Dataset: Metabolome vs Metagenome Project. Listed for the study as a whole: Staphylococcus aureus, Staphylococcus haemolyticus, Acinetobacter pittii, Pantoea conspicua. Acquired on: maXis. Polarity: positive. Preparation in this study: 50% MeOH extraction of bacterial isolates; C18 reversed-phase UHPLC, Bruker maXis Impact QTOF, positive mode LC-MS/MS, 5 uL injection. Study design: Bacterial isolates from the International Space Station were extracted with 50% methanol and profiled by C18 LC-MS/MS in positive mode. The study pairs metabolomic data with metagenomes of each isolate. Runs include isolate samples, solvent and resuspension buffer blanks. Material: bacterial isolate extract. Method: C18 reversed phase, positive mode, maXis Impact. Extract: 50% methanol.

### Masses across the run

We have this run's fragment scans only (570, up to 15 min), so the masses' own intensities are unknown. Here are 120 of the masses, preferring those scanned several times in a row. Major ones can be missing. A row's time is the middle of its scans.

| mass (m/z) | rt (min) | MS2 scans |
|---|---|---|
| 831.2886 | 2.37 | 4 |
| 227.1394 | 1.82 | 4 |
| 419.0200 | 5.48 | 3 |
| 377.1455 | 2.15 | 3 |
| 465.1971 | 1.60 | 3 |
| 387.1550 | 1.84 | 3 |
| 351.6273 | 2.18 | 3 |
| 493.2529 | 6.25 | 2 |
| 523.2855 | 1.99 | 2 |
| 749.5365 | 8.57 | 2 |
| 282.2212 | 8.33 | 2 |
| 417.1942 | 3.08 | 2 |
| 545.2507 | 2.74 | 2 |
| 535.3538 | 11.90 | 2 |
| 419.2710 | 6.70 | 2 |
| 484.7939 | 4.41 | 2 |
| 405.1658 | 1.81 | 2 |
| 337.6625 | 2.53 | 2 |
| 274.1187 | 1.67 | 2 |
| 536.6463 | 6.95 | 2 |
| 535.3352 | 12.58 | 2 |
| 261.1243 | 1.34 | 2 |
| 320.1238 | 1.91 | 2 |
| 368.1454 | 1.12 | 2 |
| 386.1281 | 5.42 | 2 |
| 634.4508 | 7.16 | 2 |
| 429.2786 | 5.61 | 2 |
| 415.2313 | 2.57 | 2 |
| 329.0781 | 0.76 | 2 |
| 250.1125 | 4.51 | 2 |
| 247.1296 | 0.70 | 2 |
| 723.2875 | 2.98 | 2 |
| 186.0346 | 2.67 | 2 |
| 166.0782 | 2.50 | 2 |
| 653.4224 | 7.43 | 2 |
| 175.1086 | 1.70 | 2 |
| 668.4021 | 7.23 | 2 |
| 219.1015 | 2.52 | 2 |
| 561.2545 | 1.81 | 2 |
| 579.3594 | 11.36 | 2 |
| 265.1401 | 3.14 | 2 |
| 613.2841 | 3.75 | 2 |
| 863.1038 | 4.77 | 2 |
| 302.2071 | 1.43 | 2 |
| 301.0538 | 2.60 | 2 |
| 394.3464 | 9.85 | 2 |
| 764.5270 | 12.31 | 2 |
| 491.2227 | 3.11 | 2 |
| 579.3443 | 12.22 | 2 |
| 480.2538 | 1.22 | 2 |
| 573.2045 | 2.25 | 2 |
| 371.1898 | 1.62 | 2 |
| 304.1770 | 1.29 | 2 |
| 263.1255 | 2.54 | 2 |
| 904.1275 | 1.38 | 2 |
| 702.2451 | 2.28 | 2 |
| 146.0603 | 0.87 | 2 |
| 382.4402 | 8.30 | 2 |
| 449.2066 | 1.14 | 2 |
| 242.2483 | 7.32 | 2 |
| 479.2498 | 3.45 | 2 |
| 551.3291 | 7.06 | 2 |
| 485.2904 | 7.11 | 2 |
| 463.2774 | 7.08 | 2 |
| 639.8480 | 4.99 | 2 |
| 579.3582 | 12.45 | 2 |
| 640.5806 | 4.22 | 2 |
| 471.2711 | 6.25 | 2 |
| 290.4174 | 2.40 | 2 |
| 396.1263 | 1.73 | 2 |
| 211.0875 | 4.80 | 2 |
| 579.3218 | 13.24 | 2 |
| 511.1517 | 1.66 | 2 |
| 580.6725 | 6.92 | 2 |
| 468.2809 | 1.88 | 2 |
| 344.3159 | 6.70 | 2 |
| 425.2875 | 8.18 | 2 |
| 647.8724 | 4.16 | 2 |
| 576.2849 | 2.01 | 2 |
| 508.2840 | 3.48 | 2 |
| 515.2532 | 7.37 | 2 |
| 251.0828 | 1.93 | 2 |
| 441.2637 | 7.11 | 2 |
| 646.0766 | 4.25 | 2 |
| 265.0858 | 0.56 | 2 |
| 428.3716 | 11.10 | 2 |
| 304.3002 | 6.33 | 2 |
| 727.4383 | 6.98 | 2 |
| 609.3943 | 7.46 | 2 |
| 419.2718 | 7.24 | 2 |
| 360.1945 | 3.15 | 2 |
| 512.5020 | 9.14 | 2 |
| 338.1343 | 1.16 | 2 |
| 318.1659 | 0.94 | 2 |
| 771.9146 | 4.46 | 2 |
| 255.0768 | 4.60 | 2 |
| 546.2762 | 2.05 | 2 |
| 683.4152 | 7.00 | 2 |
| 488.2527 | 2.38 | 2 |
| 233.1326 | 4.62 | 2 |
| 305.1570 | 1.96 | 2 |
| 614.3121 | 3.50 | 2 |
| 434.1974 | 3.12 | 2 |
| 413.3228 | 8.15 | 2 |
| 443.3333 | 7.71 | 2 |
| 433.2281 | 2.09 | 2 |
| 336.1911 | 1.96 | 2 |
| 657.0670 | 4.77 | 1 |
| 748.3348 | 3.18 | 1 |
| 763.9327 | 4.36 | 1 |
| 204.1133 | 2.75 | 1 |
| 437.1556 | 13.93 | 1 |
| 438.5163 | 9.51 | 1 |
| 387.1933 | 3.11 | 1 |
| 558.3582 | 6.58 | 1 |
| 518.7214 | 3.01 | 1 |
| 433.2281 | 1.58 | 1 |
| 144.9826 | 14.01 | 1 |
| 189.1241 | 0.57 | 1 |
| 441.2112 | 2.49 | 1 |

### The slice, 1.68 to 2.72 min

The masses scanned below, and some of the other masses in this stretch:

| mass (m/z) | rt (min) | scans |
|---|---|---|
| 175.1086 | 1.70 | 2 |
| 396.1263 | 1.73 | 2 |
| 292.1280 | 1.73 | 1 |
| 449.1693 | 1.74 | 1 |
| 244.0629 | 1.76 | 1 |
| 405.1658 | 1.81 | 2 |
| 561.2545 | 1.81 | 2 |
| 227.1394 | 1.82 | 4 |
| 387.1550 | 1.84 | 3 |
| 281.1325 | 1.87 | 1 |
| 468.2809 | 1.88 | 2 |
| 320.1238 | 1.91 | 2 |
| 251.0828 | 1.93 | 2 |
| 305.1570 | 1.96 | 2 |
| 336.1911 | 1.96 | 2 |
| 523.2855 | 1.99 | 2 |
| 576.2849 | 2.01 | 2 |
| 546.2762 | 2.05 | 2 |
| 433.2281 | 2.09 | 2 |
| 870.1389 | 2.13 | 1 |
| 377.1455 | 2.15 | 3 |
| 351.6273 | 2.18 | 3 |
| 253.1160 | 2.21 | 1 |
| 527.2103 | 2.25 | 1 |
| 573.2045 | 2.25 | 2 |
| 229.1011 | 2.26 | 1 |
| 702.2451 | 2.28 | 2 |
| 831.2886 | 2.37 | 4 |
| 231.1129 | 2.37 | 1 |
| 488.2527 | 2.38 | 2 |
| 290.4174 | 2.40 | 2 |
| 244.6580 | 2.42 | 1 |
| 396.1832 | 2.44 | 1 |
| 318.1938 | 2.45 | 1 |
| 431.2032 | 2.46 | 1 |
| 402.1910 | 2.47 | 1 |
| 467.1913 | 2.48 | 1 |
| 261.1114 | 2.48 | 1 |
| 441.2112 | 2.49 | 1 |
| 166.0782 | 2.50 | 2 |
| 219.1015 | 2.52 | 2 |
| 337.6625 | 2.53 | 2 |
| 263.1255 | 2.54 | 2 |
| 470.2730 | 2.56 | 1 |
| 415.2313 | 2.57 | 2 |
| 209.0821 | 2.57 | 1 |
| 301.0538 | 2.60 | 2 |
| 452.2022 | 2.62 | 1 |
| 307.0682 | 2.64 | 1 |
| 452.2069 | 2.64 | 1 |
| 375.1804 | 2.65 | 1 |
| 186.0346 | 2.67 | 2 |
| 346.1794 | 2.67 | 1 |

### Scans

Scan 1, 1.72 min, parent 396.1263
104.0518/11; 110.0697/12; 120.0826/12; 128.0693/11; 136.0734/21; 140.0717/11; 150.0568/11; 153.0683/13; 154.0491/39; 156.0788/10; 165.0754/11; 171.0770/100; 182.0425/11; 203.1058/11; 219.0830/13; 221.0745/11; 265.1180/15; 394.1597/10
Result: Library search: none. No confident formula.

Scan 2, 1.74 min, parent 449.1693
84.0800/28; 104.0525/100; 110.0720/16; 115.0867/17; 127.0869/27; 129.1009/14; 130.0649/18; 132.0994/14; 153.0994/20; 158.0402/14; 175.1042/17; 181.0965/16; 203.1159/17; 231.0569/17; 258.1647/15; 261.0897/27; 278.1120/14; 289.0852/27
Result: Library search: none. No confident formula. Fragments with one fitting formula: 130.0649 C9H8N+, 127.0869 C6H11N2O+, 115.0867 C5H11N2O+, 84.0800 C5H10N+. Commonly read as 130.0649 (indole methylene), 84.0800 (lysine or pipecolate immonium), though other structures fit.

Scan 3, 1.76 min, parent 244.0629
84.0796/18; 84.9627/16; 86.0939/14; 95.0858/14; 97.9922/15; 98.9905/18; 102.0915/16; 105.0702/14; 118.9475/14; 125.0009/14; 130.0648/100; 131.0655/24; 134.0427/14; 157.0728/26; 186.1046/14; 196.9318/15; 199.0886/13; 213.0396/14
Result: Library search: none. Ranked ion formulas (unconfirmed): C10H14NO4S+, score 0.10. Fragments with one fitting formula: 130.0648 C9H8N+, 105.0702 C8H9+, 102.0915 C5H12NO+, 95.0858 C7H11+. Commonly read as 130.0648 (indole methylene), though other structures fit.

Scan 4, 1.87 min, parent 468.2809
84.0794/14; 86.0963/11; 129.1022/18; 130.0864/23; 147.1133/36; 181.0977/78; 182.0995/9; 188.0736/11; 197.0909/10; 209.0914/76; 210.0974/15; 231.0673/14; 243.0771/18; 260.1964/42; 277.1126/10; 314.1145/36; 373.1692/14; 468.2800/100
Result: Ion C22H38N5O6+, likely [M+H]+ of C22H37N5O6; structure open. Estimated probability 0.84.
Ranked candidates for C22H37N5O6 [M+H]+:
- CC(C)CC(NC(=O)C1CCCN1C(=O)C1CCC(=O)N1)C(=O)NC(CCCCN)C(=O)O (in silico) 0.13
- CCC(C)C(NC(=O)C1CCCN1C(=O)C1CCC(=O)N1)C(=O)NC(CCCCN)C(=O)O (in silico) 0.05
- something else 0.82
Annotated peaks:
- 86.0963: C5H12N+
- 129.1022: C6H13N2O+
- 130.0864: C6H12NO2+
- 147.1133: C6H15N2O2+
- 181.0977: C9H13N2O2+
- 197.0909: C9H13N2O3+
- 209.0914: C10H13N2O3+
- 243.0771: C13H11N2O3+
- 260.1964: C12H26N3O3+
- 277.1126: C9H17N4O6+ (C13H21N lost)
- 468.2800: C22H38N5O6+ (precursor)

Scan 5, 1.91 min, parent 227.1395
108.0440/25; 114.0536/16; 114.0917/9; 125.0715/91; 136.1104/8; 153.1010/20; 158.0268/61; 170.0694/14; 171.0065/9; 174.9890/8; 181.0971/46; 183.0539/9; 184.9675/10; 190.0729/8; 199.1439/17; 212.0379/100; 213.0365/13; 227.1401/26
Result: Ion formula probably C11H19N2O3+. A better scan would help confirm this.

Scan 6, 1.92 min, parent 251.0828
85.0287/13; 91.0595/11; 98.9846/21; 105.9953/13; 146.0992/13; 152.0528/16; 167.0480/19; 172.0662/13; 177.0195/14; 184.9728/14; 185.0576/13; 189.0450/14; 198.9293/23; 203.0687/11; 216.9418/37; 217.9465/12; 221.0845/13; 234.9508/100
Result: Ion formula probably C10H16N2NaO2S+. This ion alone may not settle the call. Much of the strong signal is not assigned to this ion.

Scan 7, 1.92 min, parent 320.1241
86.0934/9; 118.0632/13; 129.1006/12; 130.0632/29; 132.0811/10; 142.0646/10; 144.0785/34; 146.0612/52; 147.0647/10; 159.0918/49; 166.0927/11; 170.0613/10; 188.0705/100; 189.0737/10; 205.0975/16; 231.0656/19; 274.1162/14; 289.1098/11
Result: [M+H]+ of C15H17N3O5; a weak lead is aspartyltryptophan, NC(CC(=O)O)C(=O)NC(Cc1c[nH]c2ccccc12)C(=O)O or something close to it. Estimated probability 0.56. Likely class: Carboxylic acids and derivatives.
Annotated peaks:
- 132.0811: C9H10N+ (C6H8N2O5 lost)
- 142.0646: C10H8N+ (C5H10N2O5 lost)
- 159.0918: C10H11N2+ (C5H7NO5 lost)
- 188.0705: C11H10NO2+ (C4H8N2O3 lost)
- 205.0975: C11H13N2O2+ (C4H5NO3 lost)
- 231.0656: C13H11O4+ (C2H7N3O lost)

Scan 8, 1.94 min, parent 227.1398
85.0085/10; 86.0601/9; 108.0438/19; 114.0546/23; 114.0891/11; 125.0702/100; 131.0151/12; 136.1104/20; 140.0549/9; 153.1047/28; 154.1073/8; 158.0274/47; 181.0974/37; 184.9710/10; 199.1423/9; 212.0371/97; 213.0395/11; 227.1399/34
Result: Ion formula probably C11H19N2O3+. A better scan would help confirm this.

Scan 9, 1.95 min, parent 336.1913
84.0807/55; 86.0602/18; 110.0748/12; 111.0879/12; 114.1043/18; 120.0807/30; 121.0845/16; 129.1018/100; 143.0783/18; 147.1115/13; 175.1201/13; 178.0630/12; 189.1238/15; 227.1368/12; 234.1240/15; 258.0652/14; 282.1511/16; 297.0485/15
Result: Ion C17H26N3O4+, likely [M+H]+ of C17H25N3O4; structure open. A better scan would help confirm this. Estimated probability 0.76.
Ranked candidates for C17H25N3O4 [M+H]+:
- CC(=O)NC(Cc1ccccc1)C(=O)NC(CCCCN)C(=O)O 0.11
- something else 0.89
Annotated peaks:
- 84.0807: C5H10N+
- 86.0602: C4H8NO+
- 120.0807: C8H10N+
- 129.1018: C6H13N2O+
- 178.0630: C10H10O3+•
- 189.1238: C8H17N2O3+ (C9H9NO lost)
- 234.1240: C12H16N3O2+ (C5H10O2 lost)

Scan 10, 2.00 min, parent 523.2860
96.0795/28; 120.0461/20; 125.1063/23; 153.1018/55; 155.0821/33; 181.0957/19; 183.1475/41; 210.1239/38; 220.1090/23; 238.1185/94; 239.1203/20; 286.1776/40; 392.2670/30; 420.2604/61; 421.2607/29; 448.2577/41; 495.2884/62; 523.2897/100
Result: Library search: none. No confident formula. Precursor loses CO to 495.2884. Fragments with one fitting formula: 125.1063 C7H13N2+.

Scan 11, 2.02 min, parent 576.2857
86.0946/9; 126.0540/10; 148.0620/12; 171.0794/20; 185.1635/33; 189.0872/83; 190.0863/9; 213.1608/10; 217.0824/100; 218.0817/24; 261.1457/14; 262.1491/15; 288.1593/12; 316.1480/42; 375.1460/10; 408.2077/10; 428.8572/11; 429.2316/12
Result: Ion C24H42N5O11+, likely [M+H]+ of C24H41N5O11; structure open. Estimated probability 0.72.
Ranked candidates for C24H41N5O11 [M+H]+:
- CC(C)CC(NC(=O)C(NC(=O)C(NC(=O)C(N)CC(=O)O)C(C)O)C(C)C)C(=O)NC(CCC(=O)O)C(=O)O 0.18
- something else 0.82
Annotated peaks:
- 126.0540: C6H8NO2+
- 148.0620: C6H6N5+
- 171.0794: C12H11O+
- 189.0872: C7H13N2O4+
- 190.0863: C11H12NO2+
- 213.1608: C11H21N2O2+
- 217.0824: C8H13N2O5+
- 218.0817: C12H12NO3+
- 261.1457: C11H21N2O5+
- 262.1491: C9H20N5O4+
- 288.1593: C17H22NO3+
- 408.2077: C15H30N5O8+ (C9H12O3 lost)

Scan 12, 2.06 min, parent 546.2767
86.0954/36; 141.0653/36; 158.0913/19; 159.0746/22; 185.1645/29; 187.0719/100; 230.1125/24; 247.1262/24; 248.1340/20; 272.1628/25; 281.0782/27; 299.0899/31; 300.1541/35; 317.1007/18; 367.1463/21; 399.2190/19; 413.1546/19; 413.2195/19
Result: Ion formula probably C23H40N5O10+. Estimated probability 0.54.
Ranked candidates for C23H39N5O10 [M+H]+:
- CCC(C)C(NC(=O)C(CCC(=O)O)NC(=O)CN)C(=O)NC(CC(=O)O)C(=O)NC(CC(C)C)C(=O)O 0.06
- CCC(C)C(N)C(=O)NC(C)C(=O)NC(CC(=O)O)C(=O)NC(CC(C)C)C(=O)NC(CC(=O)O)C(=O)O 0.04
- something else 0.90
Annotated peaks:
- 86.0954: C5H12N+
- 141.0653: C6H9N2O2+
- 158.0913: C6H12N3O2+
- 185.1645: C10H21N2O+
- 187.0719: C7H11N2O4+
- 230.1125: C9H16N3O4+
- 248.1340: C8H18N5O4+
- 281.0782: C15H11N3O3+•
- 299.0899: C17H15O5+
- 300.1541: C13H22N3O5+
- 367.1463: C12H23N4O9+ (C11H17NO lost)
- 413.1546: C18H25N2O9+ (C5H15N3O lost)
- 413.2195: C22H29N4O4+

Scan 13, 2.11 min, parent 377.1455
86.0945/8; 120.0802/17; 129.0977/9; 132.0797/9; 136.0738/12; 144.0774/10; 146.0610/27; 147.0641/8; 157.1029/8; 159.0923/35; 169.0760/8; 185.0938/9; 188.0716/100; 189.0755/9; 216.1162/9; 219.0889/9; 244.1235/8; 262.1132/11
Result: Ion formula probably C17H21N4O6+. A better scan would help confirm this.

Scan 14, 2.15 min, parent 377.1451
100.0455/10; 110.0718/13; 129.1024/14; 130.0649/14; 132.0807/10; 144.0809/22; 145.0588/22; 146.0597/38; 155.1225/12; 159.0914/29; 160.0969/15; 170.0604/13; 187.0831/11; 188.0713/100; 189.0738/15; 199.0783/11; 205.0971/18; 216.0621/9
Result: Ion C17H21N4O6+, likely [M+H]+ of C17H20N4O6; structure open. Estimated probability 0.81. Likely class: Carboxylic acids and derivatives.
Ranked candidates for C17H20N4O6 [M+H]+:
- NCC(=O)NC(CC(=O)O)C(=O)NC(Cc1c[nH]c2ccccc12)C(=O)O 0.21
- NC(CC(=O)O)C(=O)NCC(=O)NC(Cc1c[nH]c2ccccc12)C(=O)O 0.19
- NC(=O)NC(CCC(=O)NC(Cc1c[nH]c2ccccc12)C(=O)O)C(=O)O (in silico) 0.05
- something else 0.55
Annotated peaks:
- 110.0718: C5H8N3+
- 129.1024: C6H13N2O+
- 130.0649: C9H8N+
- 132.0807: C9H10N+
- 144.0809: C10H10N+
- 146.0597: C9H8NO+
- 159.0914: C10H11N2+
- 160.0969: C7H14NO3+
- 170.0604: C11H8NO+
- 187.0831: C6H11N4O3+ (C11H10O3 lost)
- 188.0713: C11H10NO2+ (C6H11N3O4 lost)
- 205.0971: C11H13N2O2+ (C6H8N2O4 lost)
- 216.0621: C7H10N3O5+ (C10H11NO lost)

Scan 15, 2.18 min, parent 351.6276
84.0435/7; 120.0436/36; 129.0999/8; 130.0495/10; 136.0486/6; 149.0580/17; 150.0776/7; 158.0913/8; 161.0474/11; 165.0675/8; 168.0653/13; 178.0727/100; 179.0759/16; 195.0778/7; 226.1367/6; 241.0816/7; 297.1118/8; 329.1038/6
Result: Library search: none. No confident formula. Fragments with one fitting formula: 130.0495 C5H8NO3+, 84.0435 C4H6NO+.

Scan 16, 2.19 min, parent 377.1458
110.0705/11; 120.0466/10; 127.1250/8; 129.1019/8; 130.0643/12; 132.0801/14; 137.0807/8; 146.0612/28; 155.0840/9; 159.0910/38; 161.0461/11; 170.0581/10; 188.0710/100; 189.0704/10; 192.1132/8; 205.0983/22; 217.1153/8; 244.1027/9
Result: Ion formula probably C17H21N4O6+. Estimated probability 0.59.
Ranked candidates for C17H20N4O6 [M+H]+:
- NCC(=O)NC(CC(=O)O)C(=O)NC(Cc1c[nH]c2ccccc12)C(=O)O 0.17
- NC(CC(=O)O)C(=O)NCC(=O)NC(Cc1c[nH]c2ccccc12)C(=O)O 0.14
- NC(=O)NC(CCC(=O)NC(Cc1c[nH]c2ccccc12)C(=O)O)C(=O)O (in silico) 0.06
- something else 0.63
Annotated peaks:
- 110.0705: C5H8N3+
- 129.1019: C6H13N2O+
- 130.0643: C9H8N+
- 132.0801: C9H10N+
- 137.0807: C5H13O4+
- 159.0910: C10H11N2+
- 161.0461: C7H5N4O+
- 188.0710: C11H10NO2+ (C6H11N3O4 lost)
- 189.0704: C15H9+
- 192.1132: C10H14N3O+ (C7H7NO5 lost)

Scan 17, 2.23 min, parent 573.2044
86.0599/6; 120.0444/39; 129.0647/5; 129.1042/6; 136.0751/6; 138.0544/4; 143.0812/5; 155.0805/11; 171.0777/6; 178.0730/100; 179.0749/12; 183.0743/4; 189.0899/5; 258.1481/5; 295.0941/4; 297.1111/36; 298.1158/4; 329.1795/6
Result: Ion formula probably C24H29N8O9+. Estimated probability 0.58.
Ranked candidates for C24H28N8O9 [M+H]+:
- NC(CCC(=O)Nc1nc2c(c(=O)[nH]1)N=C(CNc1ccc(C(=O)NC(CCC(=O)O)C(=O)O)cc1)CN2)C(=O)O (in silico) 0.11
- Nc1nc2c(c(=O)[nH]1)N=C(CNc1ccc(C(=O)NC(CCC(=O)NC(CCC(=O)O)C(=O)O)C(=O)O)cc1)CN2 0.03
- something else 0.86
Annotated peaks:
- 86.0599: C4H8NO+
- 120.0444: C7H6NO+
- 136.0751: C8H10NO+
- 138.0544: C7H8NO2+
- 143.0812: C6H11N2O2+
- 155.0805: C7H11N2O2+
- 178.0730: C7H8N5O+
- 189.0899: C12H13O2+
- 258.1481: C16H20NO2+
- 297.1111: C18H17O4+

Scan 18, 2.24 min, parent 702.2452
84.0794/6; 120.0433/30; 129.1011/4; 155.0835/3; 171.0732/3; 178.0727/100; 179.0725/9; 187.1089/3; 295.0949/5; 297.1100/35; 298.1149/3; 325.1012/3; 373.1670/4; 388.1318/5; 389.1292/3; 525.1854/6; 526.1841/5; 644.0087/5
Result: Ion formula probably C29H36N9O12+. Estimated probability 0.54.
Ranked candidates for C29H35N9O12 [M+H]+:
- Nc1nc2c(c(=O)[nH]1)N=C(CNc1ccc(C(=O)NC(CCC(=O)NC(CCC(=O)NC(CCC(=O)O)C(=O)O)C(=O)O)C(=O)O)cc1)CN2 0.32
- something else 0.68
Annotated peaks:
- 120.0433: C7H6NO+
- 178.0727: C7H8N5O+

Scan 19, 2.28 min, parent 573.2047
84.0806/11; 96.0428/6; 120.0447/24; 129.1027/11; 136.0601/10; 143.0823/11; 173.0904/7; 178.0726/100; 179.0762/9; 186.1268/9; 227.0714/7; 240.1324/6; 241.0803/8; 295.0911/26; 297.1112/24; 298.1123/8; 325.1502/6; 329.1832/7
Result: Ion formula probably C24H29N8O9+. Estimated probability 0.59.
Annotated peaks:
- 84.0806: C5H10N+
- 120.0447: C7H6NO+
- 129.1027: C6H13N2O+
- 136.0601: C4H10NO4+
- 143.0823: C6H11N2O2+
- 178.0726: C7H8N5O+
- 186.1268: C13H16N+
- 227.0714: C14H11O3+
- 297.1112: C18H17O4+

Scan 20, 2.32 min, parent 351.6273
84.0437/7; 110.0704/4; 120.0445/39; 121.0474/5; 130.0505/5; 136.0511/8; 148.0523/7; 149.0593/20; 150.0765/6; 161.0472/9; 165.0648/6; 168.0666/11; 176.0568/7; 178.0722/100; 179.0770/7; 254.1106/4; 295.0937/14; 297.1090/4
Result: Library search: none. No confident formula. Fragments with one fitting formula: 130.0505 C5H8NO3+, 84.0437 C4H6NO+.

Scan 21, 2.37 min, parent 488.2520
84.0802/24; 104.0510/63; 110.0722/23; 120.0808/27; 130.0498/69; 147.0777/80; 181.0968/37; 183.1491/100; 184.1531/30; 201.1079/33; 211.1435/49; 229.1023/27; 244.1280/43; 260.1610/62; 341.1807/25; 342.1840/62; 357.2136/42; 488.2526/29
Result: Ion C21H38N5O6S+, likely [M+H]+ of C21H37N5O6S; structure open. Estimated probability 0.91. Likely class: Polypeptides. A better scan would help confirm this.
Ranked candidates for C21H37N5O6S [M+H]+:
- CSCCC(N)C(=O)N1CCCC1C(=O)NC(CC(C)C)C(=O)NC(CCC(N)=O)C(=O)O (in silico) 0.10
- CCC(C)C(NC(=O)C1CCCN1C(=O)C(N)CCSC)C(=O)NC(CCC(N)=O)C(=O)O (in silico) 0.05
- something else 0.85
Annotated peaks:
- 84.0802: C5H10N+
- 120.0808: C8H10N+
- 130.0498: C5H8NO3+
- 181.0968: C9H13N2O2+
- 183.1491: C10H19N2O+
- 211.1435: C11H19N2O2+
- 229.1023: C18H13+
- 244.1280: C10H18N3O4+
- 260.1610: C11H22N3O4+
- 342.1840: C16H28N3O3S+ (C5H10N2O3 lost)
- 357.2136: C16H29N4O5+ (C5H9NOS lost)
- 488.2526: C21H38N5O6S+ (precursor)

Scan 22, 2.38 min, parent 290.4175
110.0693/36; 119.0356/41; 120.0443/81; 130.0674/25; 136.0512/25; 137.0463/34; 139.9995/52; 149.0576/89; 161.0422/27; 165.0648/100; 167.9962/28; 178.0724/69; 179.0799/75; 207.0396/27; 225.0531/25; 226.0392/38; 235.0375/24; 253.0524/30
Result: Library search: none. No confident formula.

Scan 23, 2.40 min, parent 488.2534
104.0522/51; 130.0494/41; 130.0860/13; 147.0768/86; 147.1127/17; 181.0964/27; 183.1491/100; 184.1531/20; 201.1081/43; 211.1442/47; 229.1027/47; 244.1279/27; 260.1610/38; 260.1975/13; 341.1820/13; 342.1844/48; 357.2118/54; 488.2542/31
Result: Ion C21H38N5O6S+, likely [M+H]+ of C21H37N5O6S; structure open. Estimated probability 0.97. Likely class: Polypeptides.
Ranked candidates for C21H37N5O6S [M+H]+:
- CSCCC(N)C(=O)N1CCCC1C(=O)NC(CC(C)C)C(=O)NC(CCC(N)=O)C(=O)O (in silico) 0.11
- CCC(C)C(NC(=O)C1CCCN1C(=O)C(N)CCSC)C(=O)NC(CCC(N)=O)C(=O)O (in silico) 0.06
- something else 0.83
Annotated peaks:
- 104.0522: C4H10NS+
- 130.0494: C5H8NO3+
- 130.0860: C6H12NO2+
- 147.0768: C5H11N2O3+
- 147.1127: C6H15N2O2+
- 181.0964: C9H13N2O2+
- 183.1491: C10H19N2O+
- 211.1442: C11H19N2O2+
- 260.1610: C11H22N3O4+
- 260.1975: C12H26N3O3+
- 341.1820: C15H25N4O5+ (C6H13NOS lost)
- 342.1844: C16H28N3O3S+ (C5H10N2O3 lost)
- 488.2542: C21H38N5O6S+ (precursor)

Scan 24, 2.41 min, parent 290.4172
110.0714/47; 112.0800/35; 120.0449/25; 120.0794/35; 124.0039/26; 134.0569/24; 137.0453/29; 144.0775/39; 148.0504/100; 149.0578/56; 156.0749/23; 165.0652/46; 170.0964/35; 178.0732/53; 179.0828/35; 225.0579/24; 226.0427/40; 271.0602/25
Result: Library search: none. No confident formula.

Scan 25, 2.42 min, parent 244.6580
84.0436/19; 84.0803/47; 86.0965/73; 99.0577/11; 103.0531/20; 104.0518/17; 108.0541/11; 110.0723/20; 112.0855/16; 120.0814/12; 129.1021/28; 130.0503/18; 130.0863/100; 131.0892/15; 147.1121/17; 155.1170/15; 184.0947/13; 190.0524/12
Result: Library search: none. No confident formula.

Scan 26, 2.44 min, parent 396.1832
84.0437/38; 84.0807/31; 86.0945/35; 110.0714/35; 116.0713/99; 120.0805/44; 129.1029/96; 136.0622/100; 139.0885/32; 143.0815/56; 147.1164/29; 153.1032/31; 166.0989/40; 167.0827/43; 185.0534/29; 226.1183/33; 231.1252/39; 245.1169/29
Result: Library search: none. No confident formula. Fragments with one fitting formula: 147.1164 C11H15+, 129.1029 C6H13N2O+, 120.0805 C8H10N+, 116.0713 C5H10NO2+, 84.0807 C5H10N+, 84.0437 C4H6NO+. Commonly read as 120.0805 (phenylalanine immonium), 84.0807 (lysine or pipecolate immonium), 84.0437 (glutamate or glutamine fragment), though other structures fit.

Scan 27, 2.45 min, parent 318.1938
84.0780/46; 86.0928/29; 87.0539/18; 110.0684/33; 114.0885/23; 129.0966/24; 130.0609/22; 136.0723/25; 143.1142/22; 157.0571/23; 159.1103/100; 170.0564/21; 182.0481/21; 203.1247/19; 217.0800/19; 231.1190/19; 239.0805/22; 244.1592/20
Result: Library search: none. No confident formula.

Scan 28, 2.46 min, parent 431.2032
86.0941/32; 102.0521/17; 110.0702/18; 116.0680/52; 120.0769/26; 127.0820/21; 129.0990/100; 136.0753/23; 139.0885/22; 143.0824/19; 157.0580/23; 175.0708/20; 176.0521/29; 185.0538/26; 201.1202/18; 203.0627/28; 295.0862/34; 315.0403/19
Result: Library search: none. No confident formula.

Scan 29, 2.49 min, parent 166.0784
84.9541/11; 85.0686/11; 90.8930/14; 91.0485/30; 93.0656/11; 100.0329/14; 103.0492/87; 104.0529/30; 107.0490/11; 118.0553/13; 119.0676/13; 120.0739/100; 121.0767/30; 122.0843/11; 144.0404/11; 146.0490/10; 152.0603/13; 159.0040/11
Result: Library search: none. No confident formula. Precursor loses CH2O2 to 120.0739.

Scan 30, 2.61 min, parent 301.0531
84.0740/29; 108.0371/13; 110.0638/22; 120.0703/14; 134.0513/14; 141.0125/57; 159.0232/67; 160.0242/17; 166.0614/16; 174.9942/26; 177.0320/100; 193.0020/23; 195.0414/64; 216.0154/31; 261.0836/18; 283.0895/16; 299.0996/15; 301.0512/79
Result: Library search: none. No confident formula.

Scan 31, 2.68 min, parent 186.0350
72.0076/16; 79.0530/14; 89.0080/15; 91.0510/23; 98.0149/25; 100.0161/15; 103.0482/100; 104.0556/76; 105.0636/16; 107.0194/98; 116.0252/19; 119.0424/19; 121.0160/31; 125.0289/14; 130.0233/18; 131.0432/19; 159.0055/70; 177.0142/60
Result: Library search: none. No confident formula. Fragments with one fitting formula: 72.0076 C2H2NO2+.

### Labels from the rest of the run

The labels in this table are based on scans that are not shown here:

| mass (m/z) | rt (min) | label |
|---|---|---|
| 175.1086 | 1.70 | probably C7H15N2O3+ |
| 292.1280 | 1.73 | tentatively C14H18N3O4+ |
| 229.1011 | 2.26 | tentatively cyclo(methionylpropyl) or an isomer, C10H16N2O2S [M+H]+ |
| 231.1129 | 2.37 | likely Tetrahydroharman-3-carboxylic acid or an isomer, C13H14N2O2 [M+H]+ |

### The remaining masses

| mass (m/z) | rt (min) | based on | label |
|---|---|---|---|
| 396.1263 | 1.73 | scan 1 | not assigned |
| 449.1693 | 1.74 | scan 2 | not assigned |
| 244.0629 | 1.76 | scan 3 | not assigned |
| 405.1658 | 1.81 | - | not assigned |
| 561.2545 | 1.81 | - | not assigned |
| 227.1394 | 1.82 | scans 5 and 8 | tentatively C11H19N2O3+ |
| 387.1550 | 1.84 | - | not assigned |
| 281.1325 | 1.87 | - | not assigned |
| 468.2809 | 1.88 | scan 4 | probably C22H37N5O6 [M+H]+ |
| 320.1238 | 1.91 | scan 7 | tentatively aspartyltryptophan or an isomer, C15H17N3O5 [M+H]+ |
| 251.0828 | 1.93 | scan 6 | tentatively C10H16N2NaO2S+ (the spectrum may be mixed) |
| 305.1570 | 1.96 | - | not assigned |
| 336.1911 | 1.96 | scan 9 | probably C17H25N3O4 [M+H]+ |
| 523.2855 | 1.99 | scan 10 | not assigned |
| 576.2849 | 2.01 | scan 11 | probably C24H41N5O11 [M+H]+ |
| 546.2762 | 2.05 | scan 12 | tentatively C23H40N5O10+ |
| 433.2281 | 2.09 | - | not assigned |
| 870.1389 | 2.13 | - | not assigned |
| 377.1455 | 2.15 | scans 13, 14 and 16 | probably C17H20N4O6 [M+H]+ |
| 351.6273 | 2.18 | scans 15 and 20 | not assigned |
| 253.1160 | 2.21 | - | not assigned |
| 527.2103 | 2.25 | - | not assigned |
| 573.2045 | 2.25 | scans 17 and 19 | tentatively C24H29N8O9+ |
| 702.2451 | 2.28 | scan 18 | tentatively C29H36N9O12+ |
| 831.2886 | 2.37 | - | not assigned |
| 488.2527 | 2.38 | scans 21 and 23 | probably C21H37N5O6S [M+H]+ |
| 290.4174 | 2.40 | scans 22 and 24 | not assigned |
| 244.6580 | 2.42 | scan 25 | not assigned |
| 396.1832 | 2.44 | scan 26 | not assigned |
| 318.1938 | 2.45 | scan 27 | not assigned |
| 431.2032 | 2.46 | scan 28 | not assigned |
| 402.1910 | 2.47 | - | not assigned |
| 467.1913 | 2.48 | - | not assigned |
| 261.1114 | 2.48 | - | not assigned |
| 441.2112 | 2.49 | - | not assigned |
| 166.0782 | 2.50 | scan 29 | not assigned |
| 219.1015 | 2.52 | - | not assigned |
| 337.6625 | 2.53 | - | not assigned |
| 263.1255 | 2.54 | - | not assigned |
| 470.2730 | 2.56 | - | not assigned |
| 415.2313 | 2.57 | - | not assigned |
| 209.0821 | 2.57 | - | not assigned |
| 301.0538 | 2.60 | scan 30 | not assigned |
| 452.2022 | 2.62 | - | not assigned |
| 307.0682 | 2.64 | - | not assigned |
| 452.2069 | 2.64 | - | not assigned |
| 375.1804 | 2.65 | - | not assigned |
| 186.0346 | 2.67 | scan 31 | not assigned |
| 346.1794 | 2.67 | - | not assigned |